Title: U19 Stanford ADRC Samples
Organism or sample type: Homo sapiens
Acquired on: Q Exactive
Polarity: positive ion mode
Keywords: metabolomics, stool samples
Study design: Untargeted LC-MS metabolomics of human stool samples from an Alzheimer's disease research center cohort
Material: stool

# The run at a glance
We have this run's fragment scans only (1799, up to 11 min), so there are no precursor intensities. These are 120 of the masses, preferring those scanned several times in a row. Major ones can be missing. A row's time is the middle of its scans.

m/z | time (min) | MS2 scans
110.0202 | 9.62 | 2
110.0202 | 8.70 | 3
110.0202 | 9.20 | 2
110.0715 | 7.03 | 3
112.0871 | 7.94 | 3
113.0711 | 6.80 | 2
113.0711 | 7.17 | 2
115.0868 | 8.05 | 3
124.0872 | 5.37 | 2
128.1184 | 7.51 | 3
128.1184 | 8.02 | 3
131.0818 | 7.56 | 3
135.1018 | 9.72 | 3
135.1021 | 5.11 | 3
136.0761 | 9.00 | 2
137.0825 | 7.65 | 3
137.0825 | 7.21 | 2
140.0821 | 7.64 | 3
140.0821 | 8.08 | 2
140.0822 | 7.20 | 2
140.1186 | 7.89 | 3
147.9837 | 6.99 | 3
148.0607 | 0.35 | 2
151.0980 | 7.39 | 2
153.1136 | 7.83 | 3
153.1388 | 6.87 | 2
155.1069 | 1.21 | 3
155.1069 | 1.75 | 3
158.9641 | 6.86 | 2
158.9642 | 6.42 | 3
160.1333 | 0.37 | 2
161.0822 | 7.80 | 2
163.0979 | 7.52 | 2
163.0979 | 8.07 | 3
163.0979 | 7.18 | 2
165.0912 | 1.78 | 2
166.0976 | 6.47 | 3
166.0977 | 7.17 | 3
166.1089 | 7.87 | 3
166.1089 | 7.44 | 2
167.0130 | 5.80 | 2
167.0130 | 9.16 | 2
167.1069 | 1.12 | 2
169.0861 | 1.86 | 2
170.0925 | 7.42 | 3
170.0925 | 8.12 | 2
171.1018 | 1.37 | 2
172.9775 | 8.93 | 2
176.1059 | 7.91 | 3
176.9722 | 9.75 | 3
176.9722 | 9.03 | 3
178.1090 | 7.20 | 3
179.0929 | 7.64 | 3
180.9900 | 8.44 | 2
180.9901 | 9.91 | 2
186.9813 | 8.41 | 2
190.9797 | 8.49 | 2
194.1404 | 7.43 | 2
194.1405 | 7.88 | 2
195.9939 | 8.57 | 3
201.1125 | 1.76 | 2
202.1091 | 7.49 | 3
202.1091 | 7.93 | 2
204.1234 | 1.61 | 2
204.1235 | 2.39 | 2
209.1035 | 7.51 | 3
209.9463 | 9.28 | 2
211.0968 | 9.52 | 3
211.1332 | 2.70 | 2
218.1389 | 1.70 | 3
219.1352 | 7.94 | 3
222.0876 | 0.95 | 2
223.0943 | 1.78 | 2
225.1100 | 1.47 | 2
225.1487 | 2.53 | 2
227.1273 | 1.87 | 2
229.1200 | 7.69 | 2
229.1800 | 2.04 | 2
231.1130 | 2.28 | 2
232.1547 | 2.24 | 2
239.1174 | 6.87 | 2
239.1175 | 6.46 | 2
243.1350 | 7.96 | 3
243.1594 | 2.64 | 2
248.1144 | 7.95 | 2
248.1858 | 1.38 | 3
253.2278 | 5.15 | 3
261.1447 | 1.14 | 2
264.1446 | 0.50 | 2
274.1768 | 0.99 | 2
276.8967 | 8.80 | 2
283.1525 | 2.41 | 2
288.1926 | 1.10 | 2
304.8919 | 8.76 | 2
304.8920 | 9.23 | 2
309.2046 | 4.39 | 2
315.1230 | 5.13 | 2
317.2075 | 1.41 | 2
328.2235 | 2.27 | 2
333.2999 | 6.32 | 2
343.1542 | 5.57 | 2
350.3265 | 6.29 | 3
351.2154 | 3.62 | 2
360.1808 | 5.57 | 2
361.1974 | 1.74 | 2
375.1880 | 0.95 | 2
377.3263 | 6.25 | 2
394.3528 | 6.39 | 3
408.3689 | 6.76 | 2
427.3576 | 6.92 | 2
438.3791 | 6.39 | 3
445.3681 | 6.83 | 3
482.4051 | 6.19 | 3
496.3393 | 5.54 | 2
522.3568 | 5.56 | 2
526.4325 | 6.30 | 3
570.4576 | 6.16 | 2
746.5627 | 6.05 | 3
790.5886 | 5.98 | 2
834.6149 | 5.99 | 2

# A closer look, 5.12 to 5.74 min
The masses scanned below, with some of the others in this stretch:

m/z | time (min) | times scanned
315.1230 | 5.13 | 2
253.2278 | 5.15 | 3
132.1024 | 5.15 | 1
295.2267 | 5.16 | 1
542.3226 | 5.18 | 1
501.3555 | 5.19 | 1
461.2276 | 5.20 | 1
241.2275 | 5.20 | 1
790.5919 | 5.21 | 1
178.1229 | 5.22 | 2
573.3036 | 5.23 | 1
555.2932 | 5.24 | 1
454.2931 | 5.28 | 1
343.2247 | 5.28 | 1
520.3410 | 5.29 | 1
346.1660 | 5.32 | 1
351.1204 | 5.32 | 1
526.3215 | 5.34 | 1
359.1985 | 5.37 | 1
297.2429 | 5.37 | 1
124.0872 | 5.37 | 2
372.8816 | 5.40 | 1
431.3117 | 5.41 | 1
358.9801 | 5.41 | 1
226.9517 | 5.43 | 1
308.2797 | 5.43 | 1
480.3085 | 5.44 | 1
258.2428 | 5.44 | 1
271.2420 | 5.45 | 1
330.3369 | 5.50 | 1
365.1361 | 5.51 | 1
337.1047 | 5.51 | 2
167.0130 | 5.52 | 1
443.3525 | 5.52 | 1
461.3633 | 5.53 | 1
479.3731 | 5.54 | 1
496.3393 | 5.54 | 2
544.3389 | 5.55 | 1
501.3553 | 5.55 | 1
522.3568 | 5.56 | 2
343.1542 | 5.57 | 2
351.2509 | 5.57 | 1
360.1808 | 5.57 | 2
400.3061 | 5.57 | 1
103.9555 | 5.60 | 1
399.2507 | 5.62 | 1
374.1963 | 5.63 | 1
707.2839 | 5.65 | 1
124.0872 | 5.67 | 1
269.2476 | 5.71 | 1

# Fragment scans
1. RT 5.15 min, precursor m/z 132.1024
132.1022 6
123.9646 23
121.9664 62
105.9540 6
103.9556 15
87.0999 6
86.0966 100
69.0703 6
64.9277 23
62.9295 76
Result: Likely formula C6H13NO2 ([M+H]+, ion C6H14NO2+). Some main peaks are unassigned, so the spectrum may be mixed.

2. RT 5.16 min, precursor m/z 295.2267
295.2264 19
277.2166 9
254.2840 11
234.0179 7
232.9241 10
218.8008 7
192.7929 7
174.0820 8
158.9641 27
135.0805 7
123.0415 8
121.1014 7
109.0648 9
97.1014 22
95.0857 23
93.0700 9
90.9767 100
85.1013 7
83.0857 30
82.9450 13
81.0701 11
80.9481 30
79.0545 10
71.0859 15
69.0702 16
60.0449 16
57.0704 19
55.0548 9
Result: Tentative composition C18H31O3+. Some main peaks are unassigned, so the spectrum may be mixed.

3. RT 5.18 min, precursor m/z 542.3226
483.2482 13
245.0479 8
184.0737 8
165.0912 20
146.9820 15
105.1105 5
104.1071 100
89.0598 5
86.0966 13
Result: Likely formula C26H50NO7P ([M+Na]+, ion C26H50NNaO7P+). Confidence 0.92.
Peak formulas, by exact mass: 86.0966 C5H12N+; 104.1071 C5H14NO+; 146.9820 C2H5NaO4P+; 165.0912 C10H13O2+; 483.2482 C23H41NaO7P+

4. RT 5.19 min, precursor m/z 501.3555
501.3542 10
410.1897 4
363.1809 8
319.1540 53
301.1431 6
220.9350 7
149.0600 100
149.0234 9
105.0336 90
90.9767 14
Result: Tentative composition C29H50NaO5+. A better scan would help confirm this. Confidence 0.73.
Possible structures for C29H50O5 [M+Na]+ (probability): 2-[2-(2-hexadecoxyethoxy)ethoxy]ethyl benzoate, CCCCCCCCCCCCCCCCOCCOCCOCCOC(=O)c1ccccc1 31%; something else 69%
Peak formulas, by exact mass: 105.0336 C7H5O+; 149.0234 C8H5O3+; 149.0600 C9H9O2+; 501.3542 precursor

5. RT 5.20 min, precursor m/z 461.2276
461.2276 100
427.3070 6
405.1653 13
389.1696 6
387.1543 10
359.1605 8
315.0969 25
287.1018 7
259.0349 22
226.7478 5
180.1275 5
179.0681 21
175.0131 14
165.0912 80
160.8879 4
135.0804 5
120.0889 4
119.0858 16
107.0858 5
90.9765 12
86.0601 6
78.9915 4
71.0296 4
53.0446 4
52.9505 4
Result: Tentative composition C20H39NaO8P+. Confidence 0.65.
Peak formulas, by exact mass: 107.0858 C8H11+; 119.0858 C9H11+; 135.0804 C9H11O+; 165.0912 C10H13O2+; 175.0131 C4H9NaO4P+; 179.0681 C8H12NaO3+; 259.0349 C8H13NaO6P+; 287.1018 C11H21NaO5P+; 315.0969 C12H21NaO6P+; 359.1605 C15H29NaO6P+; 387.1543 C16H29NaO7P+; 389.1696 C16H31NaO7P+; 405.1653 C16H31NaO8P+; 461.2276 precursor

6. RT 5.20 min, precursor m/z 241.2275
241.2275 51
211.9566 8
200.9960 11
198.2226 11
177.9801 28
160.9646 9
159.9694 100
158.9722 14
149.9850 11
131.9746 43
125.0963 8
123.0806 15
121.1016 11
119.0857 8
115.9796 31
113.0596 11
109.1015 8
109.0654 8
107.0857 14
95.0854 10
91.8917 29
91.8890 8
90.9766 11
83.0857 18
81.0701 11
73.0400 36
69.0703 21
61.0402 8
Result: Tentative composition C14H29N2O+. This ion alone may not settle the call. Some main peaks are unassigned, so the spectrum may be mixed.

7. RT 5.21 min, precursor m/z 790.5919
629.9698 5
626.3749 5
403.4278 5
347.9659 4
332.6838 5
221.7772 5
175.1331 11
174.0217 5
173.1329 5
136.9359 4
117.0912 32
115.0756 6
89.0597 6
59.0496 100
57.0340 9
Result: Likely CC(O)COC(C)COC(C)COC(C)COC(C)COC(C)COC(C)COC(C)COC(C)COC(C)COC(C)COC(C)COC(C)CO (C39H80O14, [M+NH4]+). Confidence 0.75.
Possible structures for C39H80O14 [M+NH4]+ (probability): CC(O)COC(C)COC(C)COC(C)COC(C)COC(C)COC(C)COC(C)COC(C)COC(C)COC(C)COC(C)COC(C)CO 75%; something else 25%
Peak formulas, by exact mass: 57.0340 C3H5O+; 59.0496 C3H7O+; 89.0597 C4H9O2+ (*COC(C)CO); 115.0756 C6H11O2+; 117.0912 C6H13O2+; 173.1329 C13H17+; 175.1331 C9H19O3+

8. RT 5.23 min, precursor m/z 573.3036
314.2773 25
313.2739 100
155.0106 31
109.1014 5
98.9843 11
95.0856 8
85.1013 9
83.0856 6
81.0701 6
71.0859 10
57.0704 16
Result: Probably LPI 16:0, C25H49O12P, as [M+H]+. Confidence 0.78.
Peak formulas, by exact mass: 57.0704 C4H9+; 71.0859 C5H11+; 81.0701 C6H9+; 83.0856 C6H11+; 85.1013 C6H13+; 95.0856 C7H11+; 98.9843 H4O4P+; 109.1014 C8H13+; 155.0106 C3H8O5P+; 313.2739 C19H37O3+

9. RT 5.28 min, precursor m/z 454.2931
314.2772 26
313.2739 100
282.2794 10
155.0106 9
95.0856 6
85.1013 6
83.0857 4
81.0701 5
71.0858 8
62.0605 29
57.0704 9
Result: Fragments are those of a lysophosphatidylethanolamine. Mass fits LPE 16:0, C21H44NO7P, as [M+H]+.
Peak formulas, by exact mass: 57.0704 C4H9+; 62.0605 C2H8NO+; 71.0858 C5H11+; 81.0701 C6H9+; 83.0857 C6H11+; 85.1013 C6H13+; 95.0856 C7H11+; 155.0106 C3H8O5P+; 282.2794 C18H36NO+; 313.2739 C19H37O3+

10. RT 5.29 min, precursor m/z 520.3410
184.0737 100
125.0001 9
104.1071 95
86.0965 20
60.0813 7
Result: [M+H]+ of LPC 18:2, C26H50NO7P (rule-based lipid annotation).
Peak formulas, by exact mass: 60.0813 C3H10N+; 86.0965 C5H12N+; 104.1071 C5H14NO+; 125.0001 C2H6O4P+; 184.0737 C5H15NO4P+

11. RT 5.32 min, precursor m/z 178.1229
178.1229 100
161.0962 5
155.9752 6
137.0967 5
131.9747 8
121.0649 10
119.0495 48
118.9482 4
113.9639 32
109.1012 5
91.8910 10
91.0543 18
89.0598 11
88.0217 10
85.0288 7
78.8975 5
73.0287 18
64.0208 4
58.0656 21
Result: The ion is C11H16NO+. Confidence 1.00.
Possible structures for C11H16NO [M]+ (probability): trimethyl(phenacyl)azanium, C[N+](C)(C)CC(=O)c1ccccc1 26%; (2-formylphenyl)methyl-trimethylazanium, C[N+](C)(C)Cc1ccccc1C=O 20%; (3-formylphenyl)methyl-trimethylazanium, C[N+](C)(C)Cc1cccc(C=O)c1 13%; [(E)-2-(4-hydroxyphenyl)ethenyl]-trimethylazanium, C[N+](C)(C)C=Cc1ccc(O)cc1 12%; (4-formylphenyl)methyl-trimethylazanium, C[N+](C)(C)Cc1ccc(C=O)cc1 5%; something else 24%
Peak formulas, by exact mass: 58.0656 C3H8N+; 91.0543 C7H7+; 109.1012 C8H13+; 119.0495 C8H7O+; 121.0649 C8H9O+; 137.0967 C9H13O+; 161.0962 C11H13O+; 178.1229 precursor

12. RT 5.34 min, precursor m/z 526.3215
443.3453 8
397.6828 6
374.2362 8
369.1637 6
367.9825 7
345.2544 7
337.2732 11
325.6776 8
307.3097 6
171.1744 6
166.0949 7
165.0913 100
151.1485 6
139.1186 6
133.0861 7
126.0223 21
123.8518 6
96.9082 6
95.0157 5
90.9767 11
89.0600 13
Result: Likely formula C28H47NO6S ([M+H]+, ion C28H48NO6S+). Confidence 0.81. Class: Prenol lipids. A better scan would help confirm this.
Possible structures for C28H47NO6S [M+H]+ (probability): Cc1c(C)c2c(c(C)c1O)CCC(C)(CCCC(C)CCCC(C)CCC(=O)NCCS(=O)(=O)O)O2 (in silico) 14%; something else 86%
Peak formulas, by exact mass: 95.0157 C2H7O2S+; 126.0223 C2H8NO3S+; 151.1485 C11H19+; 165.0913 C10H13O2+; 171.1744 C11H23O+; 337.2732 C21H37O3+; 374.2362 C19H36NO4S+

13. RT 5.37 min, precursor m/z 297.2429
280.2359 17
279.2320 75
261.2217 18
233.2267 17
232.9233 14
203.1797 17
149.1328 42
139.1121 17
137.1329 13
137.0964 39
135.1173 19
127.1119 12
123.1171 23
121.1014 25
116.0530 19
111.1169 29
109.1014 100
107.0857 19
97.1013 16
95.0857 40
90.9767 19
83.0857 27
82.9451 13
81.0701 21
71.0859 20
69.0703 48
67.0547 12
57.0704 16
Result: The ion is C18H33O3+. Confidence 1.00.
Peak formulas, by exact mass: 57.0704 C4H9+; 67.0547 C5H7+; 69.0703 C5H9+; 71.0859 C5H11+; 81.0701 C6H9+; 83.0857 C6H11+; 95.0857 C7H11+; 97.1013 C7H13+; 107.0857 C8H11+; 109.1014 C8H13+; 111.1169 C8H15+; 121.1014 C9H13+; 123.1171 C9H15+; 127.1119 C8H15O+; 135.1173 C10H15+; 137.0964 C9H13O+; 137.1329 C10H17+; 139.1121 C9H15O+; 149.1328 C11H17+; 203.1797 C15H23+; 233.2267 C17H29+; 261.2217 C18H29O+; 279.2320 C18H31O2+

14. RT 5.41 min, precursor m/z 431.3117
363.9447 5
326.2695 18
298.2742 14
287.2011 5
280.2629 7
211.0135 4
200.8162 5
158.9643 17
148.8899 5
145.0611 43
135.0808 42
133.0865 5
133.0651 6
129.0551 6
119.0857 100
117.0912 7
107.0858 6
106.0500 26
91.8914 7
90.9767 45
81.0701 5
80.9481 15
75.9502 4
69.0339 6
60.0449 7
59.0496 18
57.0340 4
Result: Likely formula C22H42N2O6 ([M+H]+, ion C22H43N2O6+). Confidence 0.95.
Possible structures for C22H42N2O6 [M+H]+ (probability): N-3-hydroxy-13-methyl-hexadecanoyl glycyl-serine, CC(C)CCCCCCCCCCCC(O)CC(=O)NCC(=O)NC(CO)C(=O)O 28%; CCCCCCCCCCCCCCC(O)CC(=O)NCC(=O)NC(CO)C(=O)O (in silico) 3%; something else 69%
Peak formulas, by exact mass: 57.0340 C3H5O+; 59.0496 C3H7O+; 60.0449 C2H6NO+; 69.0339 C4H5O+; 81.0701 C6H9+; 106.0500 C3H8NO3+; 107.0858 C8H11+; 117.0912 C6H13O2+; 119.0857 C9H11+; 129.0551 C6H9O3+; 133.0651 C9H9O+; 135.0808 C9H11O+; 145.0611 C5H9N2O3+; 287.2011 C19H27O2+; 298.2742 C18H36NO2+; 326.2695 C19H36NO3+

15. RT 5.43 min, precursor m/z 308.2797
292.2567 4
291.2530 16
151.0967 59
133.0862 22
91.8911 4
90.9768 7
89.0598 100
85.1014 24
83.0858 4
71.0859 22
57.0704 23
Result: Likely formula C16H34O4 ([M+NH4]+, ion C16H38NO4+). Confidence 0.98.
Possible structures for C16H34O4 [M+NH4]+ (probability): 2-[2-(2-decoxyethoxy)ethoxy]ethanol, CCCCCCCCCCOCCOCCOCCO 49%; 2-[2-[2-(8-methylnonoxy)ethoxy]ethoxy]ethanol, CC(C)CCCCCCCOCCOCCOCCO 14%; 2-[2-[2-(3-methylnonoxy)ethoxy]ethoxy]ethanol, CCCCCCC(C)CCOCCOCCOCCO 6%; 2-[2-[2-(7-methylnonoxy)ethoxy]ethoxy]ethanol, CCC(C)CCCCCCOCCOCCOCCO 4%; something else 27%
Peak formulas, by exact mass: 57.0704 C4H9+; 71.0859 C5H11+; 83.0858 C6H11+; 85.1014 C6H13+; 151.0967 C6H15O4+; 291.2530 C16H35O4+

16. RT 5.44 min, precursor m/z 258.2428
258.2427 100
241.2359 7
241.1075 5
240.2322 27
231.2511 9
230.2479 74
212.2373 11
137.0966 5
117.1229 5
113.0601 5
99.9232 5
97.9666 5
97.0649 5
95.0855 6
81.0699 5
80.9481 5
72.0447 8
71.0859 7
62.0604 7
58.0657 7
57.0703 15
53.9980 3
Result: Likely formula C15H31NO2 ([M+H]+, ion C15H32NO2+). Confidence 0.90.
Possible structures for C15H31NO2 [M+H]+ (probability): CCCCCCCCCCCCN(C=O)CCO (in silico) 20%; something else 80%
Peak formulas, by exact mass: 57.0703 C4H9+; 58.0657 C3H8N+; 62.0604 C2H8NO+; 71.0859 C5H11+; 72.0447 C3H6NO+; 81.0699 C6H9+; 95.0855 C7H11+; 97.0649 C6H9O+; 113.0601 C6H9O2+; 137.0966 C9H13O+; 212.2373 C14H30N+; 230.2479 C14H32NO+; 240.2322 C15H30NO+; 258.2427 precursor

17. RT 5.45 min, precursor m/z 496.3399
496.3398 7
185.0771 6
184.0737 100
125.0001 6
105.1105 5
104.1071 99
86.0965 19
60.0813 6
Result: Lipid: LPC 16:0 (C24H50NO7P, [M+H]+).
Peak formulas, by exact mass: 60.0813 C3H10N+; 86.0965 C5H12N+; 104.1071 C5H14NO+; 125.0001 C2H6O4P+; 184.0737 C5H15NO4P+; 496.3398 precursor

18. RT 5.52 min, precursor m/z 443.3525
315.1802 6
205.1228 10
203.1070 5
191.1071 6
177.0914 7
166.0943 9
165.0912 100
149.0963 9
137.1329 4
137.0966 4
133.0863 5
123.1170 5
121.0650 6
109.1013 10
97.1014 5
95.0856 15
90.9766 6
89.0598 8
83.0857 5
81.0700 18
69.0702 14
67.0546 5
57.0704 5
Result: The ion is C29H47O3+. Confidence 1.00. Class: Prenol lipids.
Possible structures (probability): 13'-carboxy-alpha-tocopherol, Cc1c(C)c2c(c(C)c1O)CCC(C)(CCCC(C)CCCC(C)CCCC(C)C(=O)O)O2 as [M+H-H2O]+ 14%; CC(C)=CCCC(C)=CCCC(C)=CCCC(C)(O)CCc1c(C)c(O)c(C)c(C)c1O as [M+H]+ 13%; something else 73%
Peak formulas, by exact mass: 57.0704 C4H9+; 67.0546 C5H7+; 69.0702 C5H9+; 81.0700 C6H9+; 83.0857 C6H11+; 95.0856 C7H11+; 97.1014 C7H13+; 109.1013 C8H13+; 121.0650 C8H9O+; 123.1170 C9H15+; 137.0966 C9H13O+; 137.1329 C10H17+; 149.0963 C10H13O+; 165.0912 C10H13O2+; 177.0914 C11H13O2+; 191.1071 C12H15O2+; 203.1070 C13H15O2+; 205.1228 C13H17O2+

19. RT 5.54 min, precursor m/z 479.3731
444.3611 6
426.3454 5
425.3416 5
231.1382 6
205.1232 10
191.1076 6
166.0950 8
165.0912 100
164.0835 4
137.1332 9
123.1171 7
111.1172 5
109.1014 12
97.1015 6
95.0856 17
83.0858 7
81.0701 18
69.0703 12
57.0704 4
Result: Likely formula C29H50O5 ([M+H]+, ion C29H51O5+). Confidence 0.97.
Peak formulas, by exact mass: 57.0704 C4H9+; 69.0703 C5H9+; 81.0701 C6H9+; 83.0858 C6H11+; 95.0856 C7H11+; 97.1015 C7H13+; 109.1014 C8H13+; 111.1172 C8H15+; 123.1171 C9H15+; 137.1332 C10H17+; 165.0912 C10H13O2+; 191.1076 C12H15O2+; 205.1232 C13H17O2+; 231.1382 C15H19O2+; 425.3416 C29H45O2+

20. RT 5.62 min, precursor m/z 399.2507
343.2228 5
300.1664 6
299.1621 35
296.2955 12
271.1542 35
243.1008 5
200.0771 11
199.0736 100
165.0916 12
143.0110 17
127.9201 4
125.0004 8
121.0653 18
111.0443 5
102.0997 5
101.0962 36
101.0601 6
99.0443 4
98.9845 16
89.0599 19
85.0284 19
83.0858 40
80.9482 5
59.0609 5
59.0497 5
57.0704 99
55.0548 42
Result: Tri(butoxyethyl)phosphate, CCCCOCCOP(=O)(OCCOCCCC)OCCOCCCC; C18H39O7P, [M+H]+. No standard was run. Confidence 0.93.
Possible structures for C18H39O7P [M+H]+ (probability): Tri(butoxyethyl)phosphate, CCCCOCCOP(=O)(OCCOCCCC)OCCOCCCC 93%; something else 7%
Peak formulas, by exact mass: 55.0548 C4H7+; 57.0704 C4H9+ (*CCCC); 59.0497 C3H7O+; 83.0858 C6H11+; 85.0284 C4H5O2+; 89.0599 C4H9O2+; 98.9845 H4O4P+; 99.0443 C5H7O2+; 101.0601 C5H9O2+; 101.0962 C6H13O+ (*CCOCCCC); 111.0443 C6H7O2+; 121.0653 C8H9O+; 125.0004 C2H6O4P+; 143.0110 C2H8O5P+; 165.0916 C10H13O2+; 199.0736 C6H16O5P+; 299.1621 C12H28O6P+ (*OP(=O)(OCCOCCCC)OCCOCCCC)

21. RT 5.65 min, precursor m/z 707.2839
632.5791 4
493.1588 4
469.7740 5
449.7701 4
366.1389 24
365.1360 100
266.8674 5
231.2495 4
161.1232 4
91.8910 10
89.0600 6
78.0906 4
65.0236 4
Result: Tentatively Di(propylene glycol) dibenzoate, CC(COCC(C)OC(=O)c1ccccc1)OC(=O)c1ccccc1 (C20H22O5, [2M+Na]+). Confidence 0.57. Class: Benzene and substituted derivatives. This ion alone may not settle the call.
Peak formulas, by exact mass: 65.0236 CH5O3+; 365.1360 C20H22NaO5+

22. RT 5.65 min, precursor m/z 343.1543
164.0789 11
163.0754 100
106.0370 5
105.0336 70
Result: Comes out with scan 21, and together they fit one molecule, C20H22O5, as [2M+Na]+ there and [M+H]+ here. Tentatively Di(propylene glycol) dibenzoate, CC(COCC(C)OC(=O)c1ccccc1)OC(=O)c1ccccc1 (C20H22O5, [M+H]+). Confidence 0.61.
Possible structures for C20H22O5 [M+H]+ (probability): Di(propylene glycol) dibenzoate, CC(COCC(C)OC(=O)c1ccccc1)OC(=O)c1ccccc1 61%; 2-(2-benzoyloxypropoxy)propyl benzoate, CC(COC(=O)c1ccccc1)OCC(C)OC(=O)c1ccccc1 11%; 3-(3-benzoyloxypropoxy)propyl benzoate, O=C(OCCCOCCCOC(=O)c1ccccc1)c1ccccc1 10%; 2-(1-benzoyloxypropan-2-yloxy)propyl benzoate, CC(COC(=O)c1ccccc1)OC(C)COC(=O)c1ccccc1 9%; something else 9%
Peak formulas, by exact mass: 105.0336 C7H5O+; 163.0754 C10H11O2+

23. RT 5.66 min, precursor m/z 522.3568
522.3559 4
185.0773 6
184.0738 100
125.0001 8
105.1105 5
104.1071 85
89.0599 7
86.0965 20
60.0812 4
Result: lysophosphatidylcholine; LPC 18:1; C26H52NO7P; [M+H]+.
Peak formulas, by exact mass: 60.0812 C3H10N+; 86.0965 C5H12N+; 104.1071 C5H14NO+; 125.0001 C2H6O4P+; 184.0738 C5H15NO4P+; 522.3559 precursor

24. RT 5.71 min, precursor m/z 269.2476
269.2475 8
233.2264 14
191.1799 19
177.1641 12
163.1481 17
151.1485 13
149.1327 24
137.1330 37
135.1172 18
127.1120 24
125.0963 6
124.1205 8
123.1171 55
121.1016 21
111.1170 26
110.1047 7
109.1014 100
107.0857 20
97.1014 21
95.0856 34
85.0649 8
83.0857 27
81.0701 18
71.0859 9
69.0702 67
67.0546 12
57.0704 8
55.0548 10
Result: Likely formula C17H32O2 ([M+H]+, ion C17H33O2+). Confidence 0.86.
Possible structures for C17H32O2 [M+H]+ (probability): CC(O)CC1C(C)(O)CCC2C(C)(C)CCCC21C 16%; something else 84%
Peak formulas, by exact mass: 55.0548 C4H7+; 57.0704 C4H9+; 67.0546 C5H7+; 69.0702 C5H9+; 71.0859 C5H11+; 81.0701 C6H9+; 83.0857 C6H11+; 85.0649 C5H9O+; 95.0856 C7H11+; 97.1014 C7H13+; 107.0857 C8H11+; 109.1014 C8H13+; 111.1170 C8H15+; 121.1016 C9H13+; 123.1171 C9H15+; 125.0963 C8H13O+; 127.1120 C8H15O+; 135.1172 C10H15+; 137.1330 C10H17+; 151.1485 C11H19+; 191.1799 C14H23+; 233.2264 C17H29+; 269.2475 precursor

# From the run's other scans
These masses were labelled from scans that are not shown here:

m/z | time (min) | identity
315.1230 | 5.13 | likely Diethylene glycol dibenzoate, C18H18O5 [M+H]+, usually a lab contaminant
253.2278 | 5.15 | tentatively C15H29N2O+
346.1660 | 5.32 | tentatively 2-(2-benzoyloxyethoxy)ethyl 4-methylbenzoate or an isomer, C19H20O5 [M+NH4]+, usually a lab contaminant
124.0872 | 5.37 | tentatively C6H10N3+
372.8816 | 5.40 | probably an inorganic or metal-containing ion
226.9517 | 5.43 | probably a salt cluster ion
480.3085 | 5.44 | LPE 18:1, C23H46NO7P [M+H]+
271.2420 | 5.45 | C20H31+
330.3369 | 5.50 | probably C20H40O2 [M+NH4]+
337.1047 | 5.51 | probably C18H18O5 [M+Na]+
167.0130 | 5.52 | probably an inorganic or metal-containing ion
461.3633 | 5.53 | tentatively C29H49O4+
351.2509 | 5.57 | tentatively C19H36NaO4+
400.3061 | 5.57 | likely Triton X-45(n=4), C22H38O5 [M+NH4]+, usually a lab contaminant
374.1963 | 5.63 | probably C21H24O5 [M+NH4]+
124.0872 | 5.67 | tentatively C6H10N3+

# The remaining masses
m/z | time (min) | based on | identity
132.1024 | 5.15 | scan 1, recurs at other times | probably C6H13NO2 [M+H]+ (the spectrum may be mixed) (perhaps background, or a peak's tail)
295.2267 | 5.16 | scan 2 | tentatively C18H31O3+ (the spectrum may be mixed)
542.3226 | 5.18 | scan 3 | probably C26H50NO7P [M+Na]+
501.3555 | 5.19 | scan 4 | tentatively C29H50NaO5+
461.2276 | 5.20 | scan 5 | tentatively C20H39NaO8P+
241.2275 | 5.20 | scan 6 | tentatively C14H29N2O+ (the spectrum may be mixed)
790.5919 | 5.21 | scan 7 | likely CC(O)COC(C)COC(C)COC(C)COC(C)COC(C)COC(C)COC(C)COC(C)COC(C)COC(C)COC(C)COC(C)CO, C39H80O14 [M+NH4]+, usually a lab contaminant
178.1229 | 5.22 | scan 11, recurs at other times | C11H16NO+ (perhaps background, or a peak's tail)
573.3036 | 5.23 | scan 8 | likely LPI 16:0, C25H49O12P [M+H]+
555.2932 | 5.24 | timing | probably [M+H-H2O]+ of the molecule that gives 573.3036 (likely LPI 16:0)
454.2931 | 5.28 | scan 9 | LPE 16:0, C21H44NO7P [M+H]+
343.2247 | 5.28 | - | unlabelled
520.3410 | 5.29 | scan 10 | LPC 18:2, C26H50NO7P [M+H]+
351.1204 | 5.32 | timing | probably [M+Na]+ of the molecule that gives 346.1660 (tentatively 2-(2-benzoyloxyethoxy)ethyl 4-methylbenzoate or an isomer), usually a lab contaminant
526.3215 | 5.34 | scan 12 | probably C28H47NO6S [M+H]+
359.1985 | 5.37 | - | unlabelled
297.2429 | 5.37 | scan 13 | C18H33O3+
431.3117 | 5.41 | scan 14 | probably C22H42N2O6 [M+H]+
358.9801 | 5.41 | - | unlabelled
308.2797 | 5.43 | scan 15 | probably C16H34O4 [M+NH4]+
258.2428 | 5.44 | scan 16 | probably C15H31NO2 [M+H]+
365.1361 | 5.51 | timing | probably [M+Na]+ of the molecule that gives 343.1542 (tentatively Di(propylene glycol) dibenzoate), usually a lab contaminant
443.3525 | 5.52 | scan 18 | C29H47O3+
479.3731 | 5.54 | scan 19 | probably C29H50O5 [M+H]+
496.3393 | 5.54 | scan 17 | LPC 16:0, C24H50NO7P [M+H]+
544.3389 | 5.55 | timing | probably [M+Na]+ of the molecule that gives 522.3568 (LPC 18:1)
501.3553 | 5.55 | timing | probably [M+Na]+ of the molecule that gives 479.3731 (C29H50O5)
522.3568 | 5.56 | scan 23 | LPC 18:1, C26H52NO7P [M+H]+
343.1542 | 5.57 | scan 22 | tentatively Di(propylene glycol) dibenzoate, C20H22O5 [M+H]+, usually a lab contaminant
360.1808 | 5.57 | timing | probably [M+NH4]+ of the molecule that gives 343.1542 (tentatively Di(propylene glycol) dibenzoate), usually a lab contaminant
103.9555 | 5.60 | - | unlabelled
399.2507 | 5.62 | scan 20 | Tri(butoxyethyl)phosphate, C18H39O7P [M+H]+, usually a lab contaminant
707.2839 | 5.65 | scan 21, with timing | probably [2M+Na]+ of the molecule that gives 343.1542 (tentatively Di(propylene glycol) dibenzoate), usually a lab contaminant
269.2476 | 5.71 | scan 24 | probably C17H32O2 [M+H]+

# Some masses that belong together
- At 5.23 min, 2 masses probably come from one molecule, likely LPI 16:0 (C25H49O12P): 573.3036 [M+H]+ and 555.2932 [M+H-H2O]+.
- At 5.32 min, 2 masses probably come from one molecule, tentatively 2-(2-benzoyloxyethoxy)ethyl 4-methylbenzoate or an isomer (C19H20O5), usually a lab contaminant: 346.1660 [M+NH4]+ and 351.1204 [M+Na]+.
- At 5.54 min, 2 masses probably come from one molecule, C29H50O5: 479.3731 [M+H]+ and 501.3553 [M+Na]+.
- At 5.56 min, 2 masses probably come from one molecule, LPC 18:1 (C26H52NO7P): 522.3568 [M+H]+ and 544.3389 [M+Na]+.
- At 5.57 min, 4 masses probably come from one molecule, tentatively Di(propylene glycol) dibenzoate (C20H22O5), usually a lab contaminant: 343.1542 [M+H]+, 365.1361 [M+Na]+, 360.1808 [M+NH4]+ and 707.2839 [2M+Na]+.